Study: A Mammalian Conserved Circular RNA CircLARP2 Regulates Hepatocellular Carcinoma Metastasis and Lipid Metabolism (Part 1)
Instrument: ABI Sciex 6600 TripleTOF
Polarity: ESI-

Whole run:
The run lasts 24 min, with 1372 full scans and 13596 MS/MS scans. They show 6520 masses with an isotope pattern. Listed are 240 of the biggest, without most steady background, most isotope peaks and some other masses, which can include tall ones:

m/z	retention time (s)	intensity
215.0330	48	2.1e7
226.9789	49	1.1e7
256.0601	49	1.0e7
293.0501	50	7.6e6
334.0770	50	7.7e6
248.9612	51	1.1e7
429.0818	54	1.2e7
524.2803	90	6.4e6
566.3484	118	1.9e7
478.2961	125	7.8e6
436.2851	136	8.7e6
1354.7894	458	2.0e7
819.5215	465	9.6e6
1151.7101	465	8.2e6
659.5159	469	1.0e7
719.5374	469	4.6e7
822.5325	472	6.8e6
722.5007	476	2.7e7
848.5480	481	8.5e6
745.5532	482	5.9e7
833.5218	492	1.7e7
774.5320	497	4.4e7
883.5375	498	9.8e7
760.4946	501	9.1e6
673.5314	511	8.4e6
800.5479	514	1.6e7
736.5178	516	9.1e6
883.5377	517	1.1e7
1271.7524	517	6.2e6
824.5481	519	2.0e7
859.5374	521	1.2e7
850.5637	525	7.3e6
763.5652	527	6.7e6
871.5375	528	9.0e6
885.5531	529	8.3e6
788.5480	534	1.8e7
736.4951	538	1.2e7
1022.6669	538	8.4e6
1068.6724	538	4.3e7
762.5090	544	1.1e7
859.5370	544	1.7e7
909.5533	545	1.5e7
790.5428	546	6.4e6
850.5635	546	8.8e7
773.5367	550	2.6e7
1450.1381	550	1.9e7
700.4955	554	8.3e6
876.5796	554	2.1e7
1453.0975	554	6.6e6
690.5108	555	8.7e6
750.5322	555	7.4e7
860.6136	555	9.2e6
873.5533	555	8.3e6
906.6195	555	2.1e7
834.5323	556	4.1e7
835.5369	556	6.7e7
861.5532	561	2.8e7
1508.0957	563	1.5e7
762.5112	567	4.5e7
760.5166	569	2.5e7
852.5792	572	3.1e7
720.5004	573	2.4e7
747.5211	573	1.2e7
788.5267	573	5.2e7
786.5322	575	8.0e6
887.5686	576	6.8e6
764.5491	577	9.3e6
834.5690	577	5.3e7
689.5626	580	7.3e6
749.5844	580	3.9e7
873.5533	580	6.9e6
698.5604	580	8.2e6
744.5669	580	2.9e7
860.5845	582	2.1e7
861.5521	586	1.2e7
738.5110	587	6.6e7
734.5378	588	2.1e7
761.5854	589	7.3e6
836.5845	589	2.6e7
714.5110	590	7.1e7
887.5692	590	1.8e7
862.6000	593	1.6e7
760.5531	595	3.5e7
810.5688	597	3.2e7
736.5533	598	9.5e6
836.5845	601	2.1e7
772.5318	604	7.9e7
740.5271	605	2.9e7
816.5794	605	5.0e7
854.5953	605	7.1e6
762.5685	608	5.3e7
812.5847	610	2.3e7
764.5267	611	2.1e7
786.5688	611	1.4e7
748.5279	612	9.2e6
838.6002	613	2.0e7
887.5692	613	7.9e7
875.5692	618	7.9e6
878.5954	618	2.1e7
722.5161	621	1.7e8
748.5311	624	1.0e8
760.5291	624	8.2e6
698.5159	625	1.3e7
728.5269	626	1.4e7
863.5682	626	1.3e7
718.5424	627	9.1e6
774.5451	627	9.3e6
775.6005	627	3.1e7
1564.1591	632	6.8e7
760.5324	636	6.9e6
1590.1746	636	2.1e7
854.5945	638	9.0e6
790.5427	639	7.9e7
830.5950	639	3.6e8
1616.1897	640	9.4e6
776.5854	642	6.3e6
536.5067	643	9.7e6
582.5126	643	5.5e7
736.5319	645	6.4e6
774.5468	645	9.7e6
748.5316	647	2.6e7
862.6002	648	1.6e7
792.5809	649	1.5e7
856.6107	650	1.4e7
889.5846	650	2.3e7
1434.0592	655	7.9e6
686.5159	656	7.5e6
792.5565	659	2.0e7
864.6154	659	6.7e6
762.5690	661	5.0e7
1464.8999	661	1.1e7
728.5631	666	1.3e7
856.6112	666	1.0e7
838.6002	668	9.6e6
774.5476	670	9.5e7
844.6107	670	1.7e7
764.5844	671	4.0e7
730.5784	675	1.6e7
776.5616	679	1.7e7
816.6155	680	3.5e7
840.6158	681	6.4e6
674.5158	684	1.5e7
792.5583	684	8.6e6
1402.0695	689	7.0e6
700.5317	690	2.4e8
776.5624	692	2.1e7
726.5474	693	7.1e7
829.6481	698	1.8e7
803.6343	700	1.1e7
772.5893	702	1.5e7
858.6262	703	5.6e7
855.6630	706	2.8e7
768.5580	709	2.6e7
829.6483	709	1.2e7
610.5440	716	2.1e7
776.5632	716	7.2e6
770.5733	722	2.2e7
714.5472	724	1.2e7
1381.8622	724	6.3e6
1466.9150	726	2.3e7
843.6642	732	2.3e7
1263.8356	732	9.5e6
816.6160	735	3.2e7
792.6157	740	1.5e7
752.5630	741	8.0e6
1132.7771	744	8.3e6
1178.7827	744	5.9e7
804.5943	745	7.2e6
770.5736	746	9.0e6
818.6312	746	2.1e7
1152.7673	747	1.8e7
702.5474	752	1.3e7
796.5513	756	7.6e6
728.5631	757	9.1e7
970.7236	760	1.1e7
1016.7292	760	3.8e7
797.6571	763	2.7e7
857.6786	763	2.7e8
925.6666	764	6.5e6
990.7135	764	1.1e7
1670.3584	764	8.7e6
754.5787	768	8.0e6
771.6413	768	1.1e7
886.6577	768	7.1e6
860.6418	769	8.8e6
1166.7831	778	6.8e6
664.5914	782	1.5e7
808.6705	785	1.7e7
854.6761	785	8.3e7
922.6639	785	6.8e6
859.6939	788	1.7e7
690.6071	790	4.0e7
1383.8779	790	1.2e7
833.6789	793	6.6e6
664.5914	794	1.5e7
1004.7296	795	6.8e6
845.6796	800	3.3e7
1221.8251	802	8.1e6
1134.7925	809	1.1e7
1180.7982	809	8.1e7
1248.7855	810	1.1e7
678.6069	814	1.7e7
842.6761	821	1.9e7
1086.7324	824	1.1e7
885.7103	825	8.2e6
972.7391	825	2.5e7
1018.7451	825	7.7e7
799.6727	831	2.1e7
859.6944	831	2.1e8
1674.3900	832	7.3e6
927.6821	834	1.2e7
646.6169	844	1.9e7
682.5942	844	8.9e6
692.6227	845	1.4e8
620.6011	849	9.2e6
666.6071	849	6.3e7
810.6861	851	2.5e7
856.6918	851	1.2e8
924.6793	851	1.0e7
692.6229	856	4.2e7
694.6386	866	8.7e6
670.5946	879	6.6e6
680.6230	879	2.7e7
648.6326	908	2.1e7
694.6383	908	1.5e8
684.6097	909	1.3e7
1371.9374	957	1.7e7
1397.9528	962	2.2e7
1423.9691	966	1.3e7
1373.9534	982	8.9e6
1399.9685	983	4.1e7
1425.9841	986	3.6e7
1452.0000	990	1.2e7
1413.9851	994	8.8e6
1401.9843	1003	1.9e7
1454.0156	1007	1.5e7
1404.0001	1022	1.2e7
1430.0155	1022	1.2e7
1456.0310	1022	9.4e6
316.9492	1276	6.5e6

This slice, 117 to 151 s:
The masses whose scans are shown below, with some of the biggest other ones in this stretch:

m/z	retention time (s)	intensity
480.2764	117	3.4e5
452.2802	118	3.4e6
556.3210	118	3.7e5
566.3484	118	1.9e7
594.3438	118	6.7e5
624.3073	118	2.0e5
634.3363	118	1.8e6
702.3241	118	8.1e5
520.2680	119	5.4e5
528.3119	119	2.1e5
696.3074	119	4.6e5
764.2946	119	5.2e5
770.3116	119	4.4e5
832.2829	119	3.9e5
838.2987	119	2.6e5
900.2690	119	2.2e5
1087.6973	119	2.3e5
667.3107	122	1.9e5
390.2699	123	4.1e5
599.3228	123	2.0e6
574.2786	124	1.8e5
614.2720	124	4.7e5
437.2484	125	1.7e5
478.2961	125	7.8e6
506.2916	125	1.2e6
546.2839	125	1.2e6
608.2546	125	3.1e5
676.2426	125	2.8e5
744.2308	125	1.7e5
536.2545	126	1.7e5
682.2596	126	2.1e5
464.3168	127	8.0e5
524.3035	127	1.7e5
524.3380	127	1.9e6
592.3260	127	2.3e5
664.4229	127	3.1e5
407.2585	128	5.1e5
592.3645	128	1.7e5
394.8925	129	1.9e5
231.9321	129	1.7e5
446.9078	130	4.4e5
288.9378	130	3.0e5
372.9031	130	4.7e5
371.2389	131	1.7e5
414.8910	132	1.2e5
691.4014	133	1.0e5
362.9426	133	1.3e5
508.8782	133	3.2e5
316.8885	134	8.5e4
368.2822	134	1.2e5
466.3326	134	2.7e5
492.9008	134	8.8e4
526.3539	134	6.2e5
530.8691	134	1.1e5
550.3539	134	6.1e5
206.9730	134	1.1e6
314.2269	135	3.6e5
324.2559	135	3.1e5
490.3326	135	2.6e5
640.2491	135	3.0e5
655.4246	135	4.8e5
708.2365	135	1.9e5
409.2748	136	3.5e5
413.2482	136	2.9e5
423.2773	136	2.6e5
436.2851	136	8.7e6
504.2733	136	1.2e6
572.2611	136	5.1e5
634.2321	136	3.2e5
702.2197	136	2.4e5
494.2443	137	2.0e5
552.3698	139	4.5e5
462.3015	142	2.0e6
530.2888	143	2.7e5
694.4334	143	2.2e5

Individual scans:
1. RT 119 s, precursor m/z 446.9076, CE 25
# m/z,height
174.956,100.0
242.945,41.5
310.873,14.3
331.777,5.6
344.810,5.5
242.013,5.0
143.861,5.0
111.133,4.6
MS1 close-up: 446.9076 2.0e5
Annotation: Reads as inorganic or metal-containing ion. Estimated probability 0.80.

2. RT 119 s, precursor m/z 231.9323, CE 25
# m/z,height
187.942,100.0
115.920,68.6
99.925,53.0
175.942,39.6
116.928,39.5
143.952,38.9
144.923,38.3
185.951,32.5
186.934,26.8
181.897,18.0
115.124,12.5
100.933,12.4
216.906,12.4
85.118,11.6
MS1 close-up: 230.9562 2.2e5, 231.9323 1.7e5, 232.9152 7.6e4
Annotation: Reads as inorganic or metal-containing ion. Estimated probability 0.80.

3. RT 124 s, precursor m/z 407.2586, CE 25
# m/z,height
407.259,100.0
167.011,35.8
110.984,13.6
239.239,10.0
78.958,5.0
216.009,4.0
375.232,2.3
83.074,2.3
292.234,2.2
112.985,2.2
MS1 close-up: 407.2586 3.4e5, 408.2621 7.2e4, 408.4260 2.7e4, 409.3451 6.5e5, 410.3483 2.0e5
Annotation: The ion is C20H40O6P-. Estimated probability 0.95.
Assigned peaks: 167.011: C4H8O5P-; 239.239: C16H31O- (C4H9O5P lost); 375.232: C19H36O5P- (CH4O lost); 407.259: C20H40O6P- (precursor)

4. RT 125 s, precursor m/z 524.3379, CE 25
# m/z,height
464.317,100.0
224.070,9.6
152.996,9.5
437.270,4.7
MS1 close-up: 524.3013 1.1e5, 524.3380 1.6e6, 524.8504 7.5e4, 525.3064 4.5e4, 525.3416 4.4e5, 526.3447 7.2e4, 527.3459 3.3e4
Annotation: The ion is C25H51NO8P-. Estimated probability 1.00.
Assigned peaks: 152.996: C3H6O5P-; 224.070: C7H15NO5P-; 437.270: C21H42O7P- (C4H9NO lost); 464.317: C23H47NO6P- (C2H4O2 lost)

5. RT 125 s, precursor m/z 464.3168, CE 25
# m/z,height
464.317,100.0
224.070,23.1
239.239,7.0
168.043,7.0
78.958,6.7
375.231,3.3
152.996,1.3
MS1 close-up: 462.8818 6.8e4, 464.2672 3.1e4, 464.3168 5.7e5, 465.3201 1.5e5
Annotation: Comes out with scan 4, whose fragments include this mass, so it may be a piece broken off in the ion source. From this scan alone: The ion is C23H47NO6P-. Estimated probability 0.99.
Assigned peaks: 152.996: C3H6O5P-; 168.043: C4H11NO4P-; 224.070: C7H15NO5P-; 239.239: C16H31O-; 375.231: C19H36O5P- (C4H11NO lost); 464.317: C23H47NO6P- (precursor)

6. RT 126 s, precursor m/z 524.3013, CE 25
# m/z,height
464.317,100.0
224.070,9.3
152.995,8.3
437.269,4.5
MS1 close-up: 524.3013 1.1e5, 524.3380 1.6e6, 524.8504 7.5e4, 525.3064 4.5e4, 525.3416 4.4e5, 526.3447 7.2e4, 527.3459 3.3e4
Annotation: The ion is C24H47NO9P-. Estimated probability 1.00. Likely class: Glycerophospholipids.
Assigned peaks: 152.995: C3H6O5P-; 224.070: C7H15NO5P-; 437.269: C21H42O7P- (C3H5NO2 lost)

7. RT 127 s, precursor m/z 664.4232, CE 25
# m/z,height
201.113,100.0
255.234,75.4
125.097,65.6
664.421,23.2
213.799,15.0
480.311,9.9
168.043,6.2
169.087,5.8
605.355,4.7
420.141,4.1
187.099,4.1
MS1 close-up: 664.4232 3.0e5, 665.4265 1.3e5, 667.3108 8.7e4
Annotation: Ion C33H63NO10P-, likely [M-H]- of C33H64NO10P; structure open. Estimated probability 0.98. Likely class: Glycerophospholipids.
Assigned peaks: 168.043: C4H11NO4P-; 169.087: C9H13O3-; 187.099: C9H15O4-; 201.113: C10H17O4-; 255.234: C16H31O2-; 480.311: C23H47NO7P- (C10H16O3 lost); 664.421: C33H63NO10P- (precursor)

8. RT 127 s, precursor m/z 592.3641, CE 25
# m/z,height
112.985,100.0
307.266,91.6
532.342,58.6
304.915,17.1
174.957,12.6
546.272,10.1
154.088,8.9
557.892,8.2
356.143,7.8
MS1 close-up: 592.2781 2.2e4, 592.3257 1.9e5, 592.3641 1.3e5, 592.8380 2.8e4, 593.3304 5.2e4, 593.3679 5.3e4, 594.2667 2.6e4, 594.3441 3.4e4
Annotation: The ion is C29H55NO9P-. Estimated probability 0.98. Likely class: Glycerophospholipids. The spectrum may be mixed.
Assigned peaks: 154.088: C8H12NO2-; 307.266: C20H35O2-; 532.342: C27H51NO7P- (C2H4O2 lost)

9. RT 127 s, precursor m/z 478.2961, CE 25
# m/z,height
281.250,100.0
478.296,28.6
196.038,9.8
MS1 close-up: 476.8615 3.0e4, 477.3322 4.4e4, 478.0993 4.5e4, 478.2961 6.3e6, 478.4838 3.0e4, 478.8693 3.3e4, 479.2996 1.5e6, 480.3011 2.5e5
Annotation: Elutes with scan 6, and together they fit one molecule, C23H46NO7P, as [M+HCOO]- there and [M-H]- here. [M-H]- of LPE 18:1, C23H46NO7P (rule-based lipid annotation).
Assigned peaks: 196.038: C5H11NO5P-; 281.250: C18H33O2- (C5H12NO5P lost); 478.296: C23H45NO7P- (precursor)

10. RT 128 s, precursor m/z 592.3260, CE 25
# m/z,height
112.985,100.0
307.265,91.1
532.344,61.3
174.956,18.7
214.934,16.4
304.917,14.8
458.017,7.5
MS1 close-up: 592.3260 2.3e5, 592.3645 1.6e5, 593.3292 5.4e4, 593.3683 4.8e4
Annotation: Best ion formula, uncertain: C26H52NNaO10P-. Another ion of the same compound would help confirm this.

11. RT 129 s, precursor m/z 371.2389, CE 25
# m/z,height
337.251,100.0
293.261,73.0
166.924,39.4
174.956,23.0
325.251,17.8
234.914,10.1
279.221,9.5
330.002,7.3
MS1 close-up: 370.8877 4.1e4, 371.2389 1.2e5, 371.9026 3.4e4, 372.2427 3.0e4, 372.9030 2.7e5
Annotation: Ion C19H35N2O3S-, likely [M-H]- of C19H36N2O3S; structure open. Estimated probability 0.74.
Assigned peaks: 293.261: C18H33N2O- (CH2O2S lost); 325.251: C18H33N2O3- (CH2S lost); 337.251: C19H33N2O3- (H2S lost)

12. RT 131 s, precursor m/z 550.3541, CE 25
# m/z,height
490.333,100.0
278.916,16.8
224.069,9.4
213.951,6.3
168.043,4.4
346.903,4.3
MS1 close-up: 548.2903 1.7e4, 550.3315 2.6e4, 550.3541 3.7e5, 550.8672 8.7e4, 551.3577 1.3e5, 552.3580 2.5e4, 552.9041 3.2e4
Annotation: Tentatively the lipid LPC O-18:2 (C26H52NO6P, [M+HCOO]-). Estimated probability 0.50.
Assigned peaks: 168.043: C4H11NO4P-; 224.069: C7H15NO5P-; 490.333: C25H49NO6P- (C2H4O2 lost)

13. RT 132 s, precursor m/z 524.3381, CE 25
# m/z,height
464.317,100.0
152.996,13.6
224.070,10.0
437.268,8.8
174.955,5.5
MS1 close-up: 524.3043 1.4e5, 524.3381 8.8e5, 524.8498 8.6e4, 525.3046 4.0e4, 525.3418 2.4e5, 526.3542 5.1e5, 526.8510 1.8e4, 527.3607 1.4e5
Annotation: The ion is C25H51NO8P-. Estimated probability 0.99. Likely class: Glycerophospholipids.
Assigned peaks: 152.996: C3H6O5P-; 224.070: C7H15NO5P-; 437.268: C21H42O7P- (C4H9NO lost); 464.317: C23H47NO6P- (C2H4O2 lost)

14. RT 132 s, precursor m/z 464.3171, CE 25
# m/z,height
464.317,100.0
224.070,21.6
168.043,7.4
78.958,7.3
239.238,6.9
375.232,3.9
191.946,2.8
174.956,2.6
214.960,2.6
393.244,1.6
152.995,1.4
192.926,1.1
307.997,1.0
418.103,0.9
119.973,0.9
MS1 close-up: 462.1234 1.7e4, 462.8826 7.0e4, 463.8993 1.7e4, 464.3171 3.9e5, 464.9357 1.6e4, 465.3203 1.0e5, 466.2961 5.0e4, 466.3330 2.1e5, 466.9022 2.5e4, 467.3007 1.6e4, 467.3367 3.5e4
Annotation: Appears at about the same time as scan 4, which has this ion among its fragments, so it may be a piece formed before the scan. Without that clue: The ion is C23H47NO6P-. Estimated probability 0.99.
Assigned peaks: 168.043: C4H11NO4P-; 224.070: C7H15NO5P-; 239.238: C16H31O-; 375.232: C19H36O5P- (C4H11NO lost); 464.317: C23H47NO6P- (precursor)

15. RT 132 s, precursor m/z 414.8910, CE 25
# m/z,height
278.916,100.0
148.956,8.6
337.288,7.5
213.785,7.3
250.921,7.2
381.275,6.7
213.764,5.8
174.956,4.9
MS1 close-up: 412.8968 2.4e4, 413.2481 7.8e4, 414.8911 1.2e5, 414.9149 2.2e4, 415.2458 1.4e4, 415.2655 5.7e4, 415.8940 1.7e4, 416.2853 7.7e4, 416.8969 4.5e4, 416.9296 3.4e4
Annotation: Reads as inorganic or metal-containing ion. Estimated probability 0.80.

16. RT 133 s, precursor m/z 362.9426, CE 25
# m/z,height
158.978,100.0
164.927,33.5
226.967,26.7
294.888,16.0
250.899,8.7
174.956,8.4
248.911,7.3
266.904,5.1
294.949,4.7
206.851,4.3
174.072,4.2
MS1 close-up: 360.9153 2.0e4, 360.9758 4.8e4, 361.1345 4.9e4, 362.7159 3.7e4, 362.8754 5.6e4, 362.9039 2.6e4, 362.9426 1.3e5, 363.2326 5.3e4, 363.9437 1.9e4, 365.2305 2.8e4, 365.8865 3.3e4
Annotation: Reads as inorganic or metal-containing ion. Estimated probability 0.80. The spectrum may be mixed.

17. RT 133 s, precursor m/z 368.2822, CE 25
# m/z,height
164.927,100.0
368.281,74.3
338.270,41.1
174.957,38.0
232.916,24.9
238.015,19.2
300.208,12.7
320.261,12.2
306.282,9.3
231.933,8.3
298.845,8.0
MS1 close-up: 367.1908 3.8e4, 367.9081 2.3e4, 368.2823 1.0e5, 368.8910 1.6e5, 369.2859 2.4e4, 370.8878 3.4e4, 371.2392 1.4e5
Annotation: Ion C21H38NO4-, likely [M-H]- of C21H39NO4; structure open. Some main peaks are unassigned, so the spectrum may be mixed.

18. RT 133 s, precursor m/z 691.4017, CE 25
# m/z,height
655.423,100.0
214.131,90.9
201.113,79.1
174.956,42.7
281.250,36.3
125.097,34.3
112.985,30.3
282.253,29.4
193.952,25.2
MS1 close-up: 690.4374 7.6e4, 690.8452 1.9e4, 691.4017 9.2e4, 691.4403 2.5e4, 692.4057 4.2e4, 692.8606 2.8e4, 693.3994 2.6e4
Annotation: The ion is C39H60ClO8-. Another ion of the same compound would help confirm this.

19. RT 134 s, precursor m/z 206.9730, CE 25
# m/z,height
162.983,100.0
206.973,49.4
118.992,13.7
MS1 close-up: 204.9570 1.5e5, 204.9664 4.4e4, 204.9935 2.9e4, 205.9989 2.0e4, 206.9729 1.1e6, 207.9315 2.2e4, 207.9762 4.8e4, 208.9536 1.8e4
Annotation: Reads as inorganic or metal-containing ion. A better scan would help confirm this. Estimated probability 0.78.

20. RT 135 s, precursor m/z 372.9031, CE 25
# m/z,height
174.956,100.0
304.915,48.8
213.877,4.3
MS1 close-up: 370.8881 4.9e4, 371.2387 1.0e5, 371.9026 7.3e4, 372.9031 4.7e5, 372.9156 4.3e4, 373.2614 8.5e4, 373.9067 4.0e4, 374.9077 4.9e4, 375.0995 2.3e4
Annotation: Reads as inorganic or metal-containing ion. Estimated probability 0.80.

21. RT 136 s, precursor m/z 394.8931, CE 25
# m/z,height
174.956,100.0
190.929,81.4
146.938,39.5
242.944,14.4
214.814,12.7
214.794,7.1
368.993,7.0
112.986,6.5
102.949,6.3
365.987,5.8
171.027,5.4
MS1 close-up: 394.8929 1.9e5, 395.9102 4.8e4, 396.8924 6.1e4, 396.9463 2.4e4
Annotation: Reads as inorganic or metal-containing ion. Estimated probability 0.80.

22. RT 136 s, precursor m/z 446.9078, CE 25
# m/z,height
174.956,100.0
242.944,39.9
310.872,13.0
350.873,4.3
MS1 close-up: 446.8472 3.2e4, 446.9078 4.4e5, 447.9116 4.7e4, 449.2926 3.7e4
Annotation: Reads as inorganic or metal-containing ion. Estimated probability 0.80.

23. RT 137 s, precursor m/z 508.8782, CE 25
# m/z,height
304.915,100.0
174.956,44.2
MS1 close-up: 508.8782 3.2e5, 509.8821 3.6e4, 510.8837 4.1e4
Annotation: Reads as inorganic or metal-containing ion. Estimated probability 0.80.

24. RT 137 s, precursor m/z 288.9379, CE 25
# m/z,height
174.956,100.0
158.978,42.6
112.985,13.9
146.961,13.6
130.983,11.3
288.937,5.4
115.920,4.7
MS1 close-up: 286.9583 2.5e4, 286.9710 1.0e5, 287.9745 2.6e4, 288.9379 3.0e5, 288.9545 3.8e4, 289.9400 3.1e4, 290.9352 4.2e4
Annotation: Reads as inorganic or metal-containing ion. Estimated probability 0.80.

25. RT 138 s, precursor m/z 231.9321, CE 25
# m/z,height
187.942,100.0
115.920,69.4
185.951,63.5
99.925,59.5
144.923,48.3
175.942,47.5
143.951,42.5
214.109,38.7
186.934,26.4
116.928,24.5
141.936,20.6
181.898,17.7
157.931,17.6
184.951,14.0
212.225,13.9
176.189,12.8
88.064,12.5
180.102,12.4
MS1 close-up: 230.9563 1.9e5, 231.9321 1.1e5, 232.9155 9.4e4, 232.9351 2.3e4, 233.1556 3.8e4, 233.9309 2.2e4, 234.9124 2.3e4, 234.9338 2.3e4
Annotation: Reads as inorganic or metal-containing ion. Estimated probability 0.80.

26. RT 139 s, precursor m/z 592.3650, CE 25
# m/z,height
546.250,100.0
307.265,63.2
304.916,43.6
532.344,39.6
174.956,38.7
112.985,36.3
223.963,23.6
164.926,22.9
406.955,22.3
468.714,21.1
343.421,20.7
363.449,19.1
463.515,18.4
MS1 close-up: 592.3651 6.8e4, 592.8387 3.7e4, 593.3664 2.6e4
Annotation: LPC 20:2, C28H54NO7P, [M+HCOO]-; lysophosphatidylcholine by its class-specific fragments.
Assigned peaks: 307.265: C20H35O2-; 532.344: C27H51NO7P- (C2H4O2 lost)

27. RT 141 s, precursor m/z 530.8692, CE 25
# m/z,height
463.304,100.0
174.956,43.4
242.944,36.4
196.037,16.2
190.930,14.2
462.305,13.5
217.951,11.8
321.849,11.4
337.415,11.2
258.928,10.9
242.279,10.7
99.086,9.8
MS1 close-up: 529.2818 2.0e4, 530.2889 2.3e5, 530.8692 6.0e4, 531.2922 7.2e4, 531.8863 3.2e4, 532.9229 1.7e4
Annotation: Reads as inorganic or metal-containing ion. Estimated probability 0.80. The spectrum may be mixed.

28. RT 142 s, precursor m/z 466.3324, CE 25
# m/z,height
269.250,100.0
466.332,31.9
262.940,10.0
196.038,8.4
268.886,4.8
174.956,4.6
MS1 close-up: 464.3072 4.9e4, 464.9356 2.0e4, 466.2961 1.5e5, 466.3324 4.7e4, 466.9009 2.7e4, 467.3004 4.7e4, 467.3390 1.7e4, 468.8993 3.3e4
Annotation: Tentative formulas, best first: C23H49NO6P-, score 0.56. If right, neutral C23H50NO6P, [M-H]-. Under C23H49NO6P-: fragments: 269.250 C17H33O2-, 196.038 C5H11NO5P-. The spectrum may be mixed.

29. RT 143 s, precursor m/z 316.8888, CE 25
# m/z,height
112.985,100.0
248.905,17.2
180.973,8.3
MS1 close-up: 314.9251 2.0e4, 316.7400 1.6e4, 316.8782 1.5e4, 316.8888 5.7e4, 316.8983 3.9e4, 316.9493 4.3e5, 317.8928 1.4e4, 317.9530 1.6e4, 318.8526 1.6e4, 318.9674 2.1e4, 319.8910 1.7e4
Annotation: Reads as inorganic or metal-containing ion. Estimated probability 0.80. The spectrum may be mixed.

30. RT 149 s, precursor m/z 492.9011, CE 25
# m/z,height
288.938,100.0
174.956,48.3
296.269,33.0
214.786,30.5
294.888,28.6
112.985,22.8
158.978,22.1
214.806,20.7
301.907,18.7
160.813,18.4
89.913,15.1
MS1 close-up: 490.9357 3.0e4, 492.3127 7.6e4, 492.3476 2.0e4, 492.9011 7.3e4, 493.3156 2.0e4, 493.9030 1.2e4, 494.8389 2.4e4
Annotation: Reads as inorganic or metal-containing ion. Estimated probability 0.65.

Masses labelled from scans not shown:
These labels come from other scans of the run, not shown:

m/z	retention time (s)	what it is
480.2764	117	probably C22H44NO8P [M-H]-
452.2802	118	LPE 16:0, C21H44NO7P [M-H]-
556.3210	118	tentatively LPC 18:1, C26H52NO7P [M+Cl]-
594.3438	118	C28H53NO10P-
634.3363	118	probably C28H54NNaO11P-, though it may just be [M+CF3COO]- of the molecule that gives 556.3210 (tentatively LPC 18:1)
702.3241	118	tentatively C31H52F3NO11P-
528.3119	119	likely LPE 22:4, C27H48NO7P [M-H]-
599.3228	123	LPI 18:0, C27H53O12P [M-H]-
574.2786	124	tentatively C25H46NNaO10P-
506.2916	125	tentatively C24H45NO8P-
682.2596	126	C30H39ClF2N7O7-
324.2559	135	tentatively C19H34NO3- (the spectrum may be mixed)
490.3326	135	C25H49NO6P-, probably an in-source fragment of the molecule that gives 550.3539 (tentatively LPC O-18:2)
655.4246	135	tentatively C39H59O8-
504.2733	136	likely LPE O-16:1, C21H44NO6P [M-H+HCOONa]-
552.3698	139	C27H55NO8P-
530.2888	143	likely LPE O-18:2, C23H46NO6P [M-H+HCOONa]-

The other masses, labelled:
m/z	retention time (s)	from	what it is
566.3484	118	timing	probably [M+HCOO]- of the molecule that gives 556.3210 (tentatively LPC 18:1)
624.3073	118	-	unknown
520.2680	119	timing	probably [M-H+HCOONa]- of the molecule that gives 452.2802 (LPE 16:0)
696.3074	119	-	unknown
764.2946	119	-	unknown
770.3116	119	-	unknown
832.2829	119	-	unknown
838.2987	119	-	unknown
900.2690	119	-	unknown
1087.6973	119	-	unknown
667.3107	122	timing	probably [M-H+HCOONa]- of the molecule that gives 599.3228 (LPI 18:0)
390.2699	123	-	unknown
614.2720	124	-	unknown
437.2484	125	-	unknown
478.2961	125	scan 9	LPE 18:1, C23H46NO7P [M-H]-
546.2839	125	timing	probably [M-H+HCOONa]- of the molecule that gives 478.2961 (LPE 18:1)
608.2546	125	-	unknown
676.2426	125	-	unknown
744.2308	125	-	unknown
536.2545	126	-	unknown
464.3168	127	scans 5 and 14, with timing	C23H47NO6P-, probably an in-source fragment of the molecule that gives 524.3380 (C25H51NO8P-)
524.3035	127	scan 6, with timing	probably [M+HCOO]- of the molecule that gives 478.2961 (LPE 18:1)
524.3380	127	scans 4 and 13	C25H51NO8P-
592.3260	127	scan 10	tentatively C26H52NNaO10P-
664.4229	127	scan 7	probably C33H64NO10P [M-H]-
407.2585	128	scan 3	C20H40O6P-
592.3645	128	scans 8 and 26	LPC 20:2, C28H54NO7P [M+HCOO]-
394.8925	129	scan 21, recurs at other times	probably an inorganic or metal-containing ion (perhaps background, or a peak's tail)
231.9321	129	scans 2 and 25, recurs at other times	probably an inorganic or metal-containing ion (perhaps background, or a peak's tail)
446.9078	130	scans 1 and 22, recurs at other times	probably an inorganic or metal-containing ion (perhaps background, or a peak's tail)
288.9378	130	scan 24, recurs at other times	probably an inorganic or metal-containing ion (perhaps background, or a peak's tail)
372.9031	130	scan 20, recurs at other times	probably an inorganic or metal-containing ion (perhaps background, or a peak's tail)
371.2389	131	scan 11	probably C19H36N2O3S [M-H]-
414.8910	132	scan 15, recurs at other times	probably an inorganic or metal-containing ion (perhaps background, or a peak's tail)
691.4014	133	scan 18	probably C39H60ClO8-
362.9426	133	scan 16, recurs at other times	probably an inorganic or metal-containing ion (perhaps background, or a peak's tail)
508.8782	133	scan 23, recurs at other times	probably an inorganic or metal-containing ion (perhaps background, or a peak's tail)
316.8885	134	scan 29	probably an inorganic or metal-containing ion
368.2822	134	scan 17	probably C21H39NO4 [M-H]- (the spectrum may be mixed)
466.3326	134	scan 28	unknown
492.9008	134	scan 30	probably an inorganic or metal-containing ion
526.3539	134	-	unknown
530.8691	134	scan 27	probably an inorganic or metal-containing ion
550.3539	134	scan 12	tentatively LPC O-18:2, C26H52NO6P [M+HCOO]-
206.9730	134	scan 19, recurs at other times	probably an inorganic or metal-containing ion (perhaps background, or a peak's tail)
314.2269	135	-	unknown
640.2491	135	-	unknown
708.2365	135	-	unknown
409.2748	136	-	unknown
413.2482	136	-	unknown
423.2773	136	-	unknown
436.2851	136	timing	probably [M-H]- of the molecule that gives 504.2733 (likely LPE O-16:1)
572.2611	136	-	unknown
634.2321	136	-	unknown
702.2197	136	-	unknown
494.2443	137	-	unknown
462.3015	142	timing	probably [M-H]- of the molecule that gives 530.2888 (likely LPE O-18:2)
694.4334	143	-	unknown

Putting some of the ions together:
- At 118 s, 2 masses probably come from one molecule, LPE 16:0 (C21H44NO7P): 452.2802 [M-H]- and 520.2680 [M-H+HCOONa]-.
- At 118 s, 2 masses probably come from one molecule, tentatively LPC 18:1 (C26H52NO7P): 556.3210 [M+Cl]- and 566.3484 [M+HCOO]-.
- At 123 s, 2 masses probably come from one molecule, LPI 18:0 (C27H53O12P): 599.3228 [M-H]- and 667.3107 [M-H+HCOONa]-.
- At 125 s, 3 masses probably come from one molecule, LPE 18:1 (C23H46NO7P): 478.2961 [M-H]-, 524.3035 [M+HCOO]- and 546.2839 [M-H+HCOONa]-.
- At 134 s, 2 masses probably come from one molecule, tentatively LPC O-18:2 (C26H52NO6P): 550.3539 [M+HCOO]- and 490.3326 fragment.
- At 136 s, 2 masses probably come from one molecule, likely LPE O-16:1 (C21H44NO6P): 504.2733 [M-H+HCOONa]- and 436.2851 [M-H]-.
- At 143 s, 2 masses probably come from one molecule, likely LPE O-18:2 (C23H46NO6P): 530.2888 [M-H+HCOONa]- and 462.3015 [M-H]-.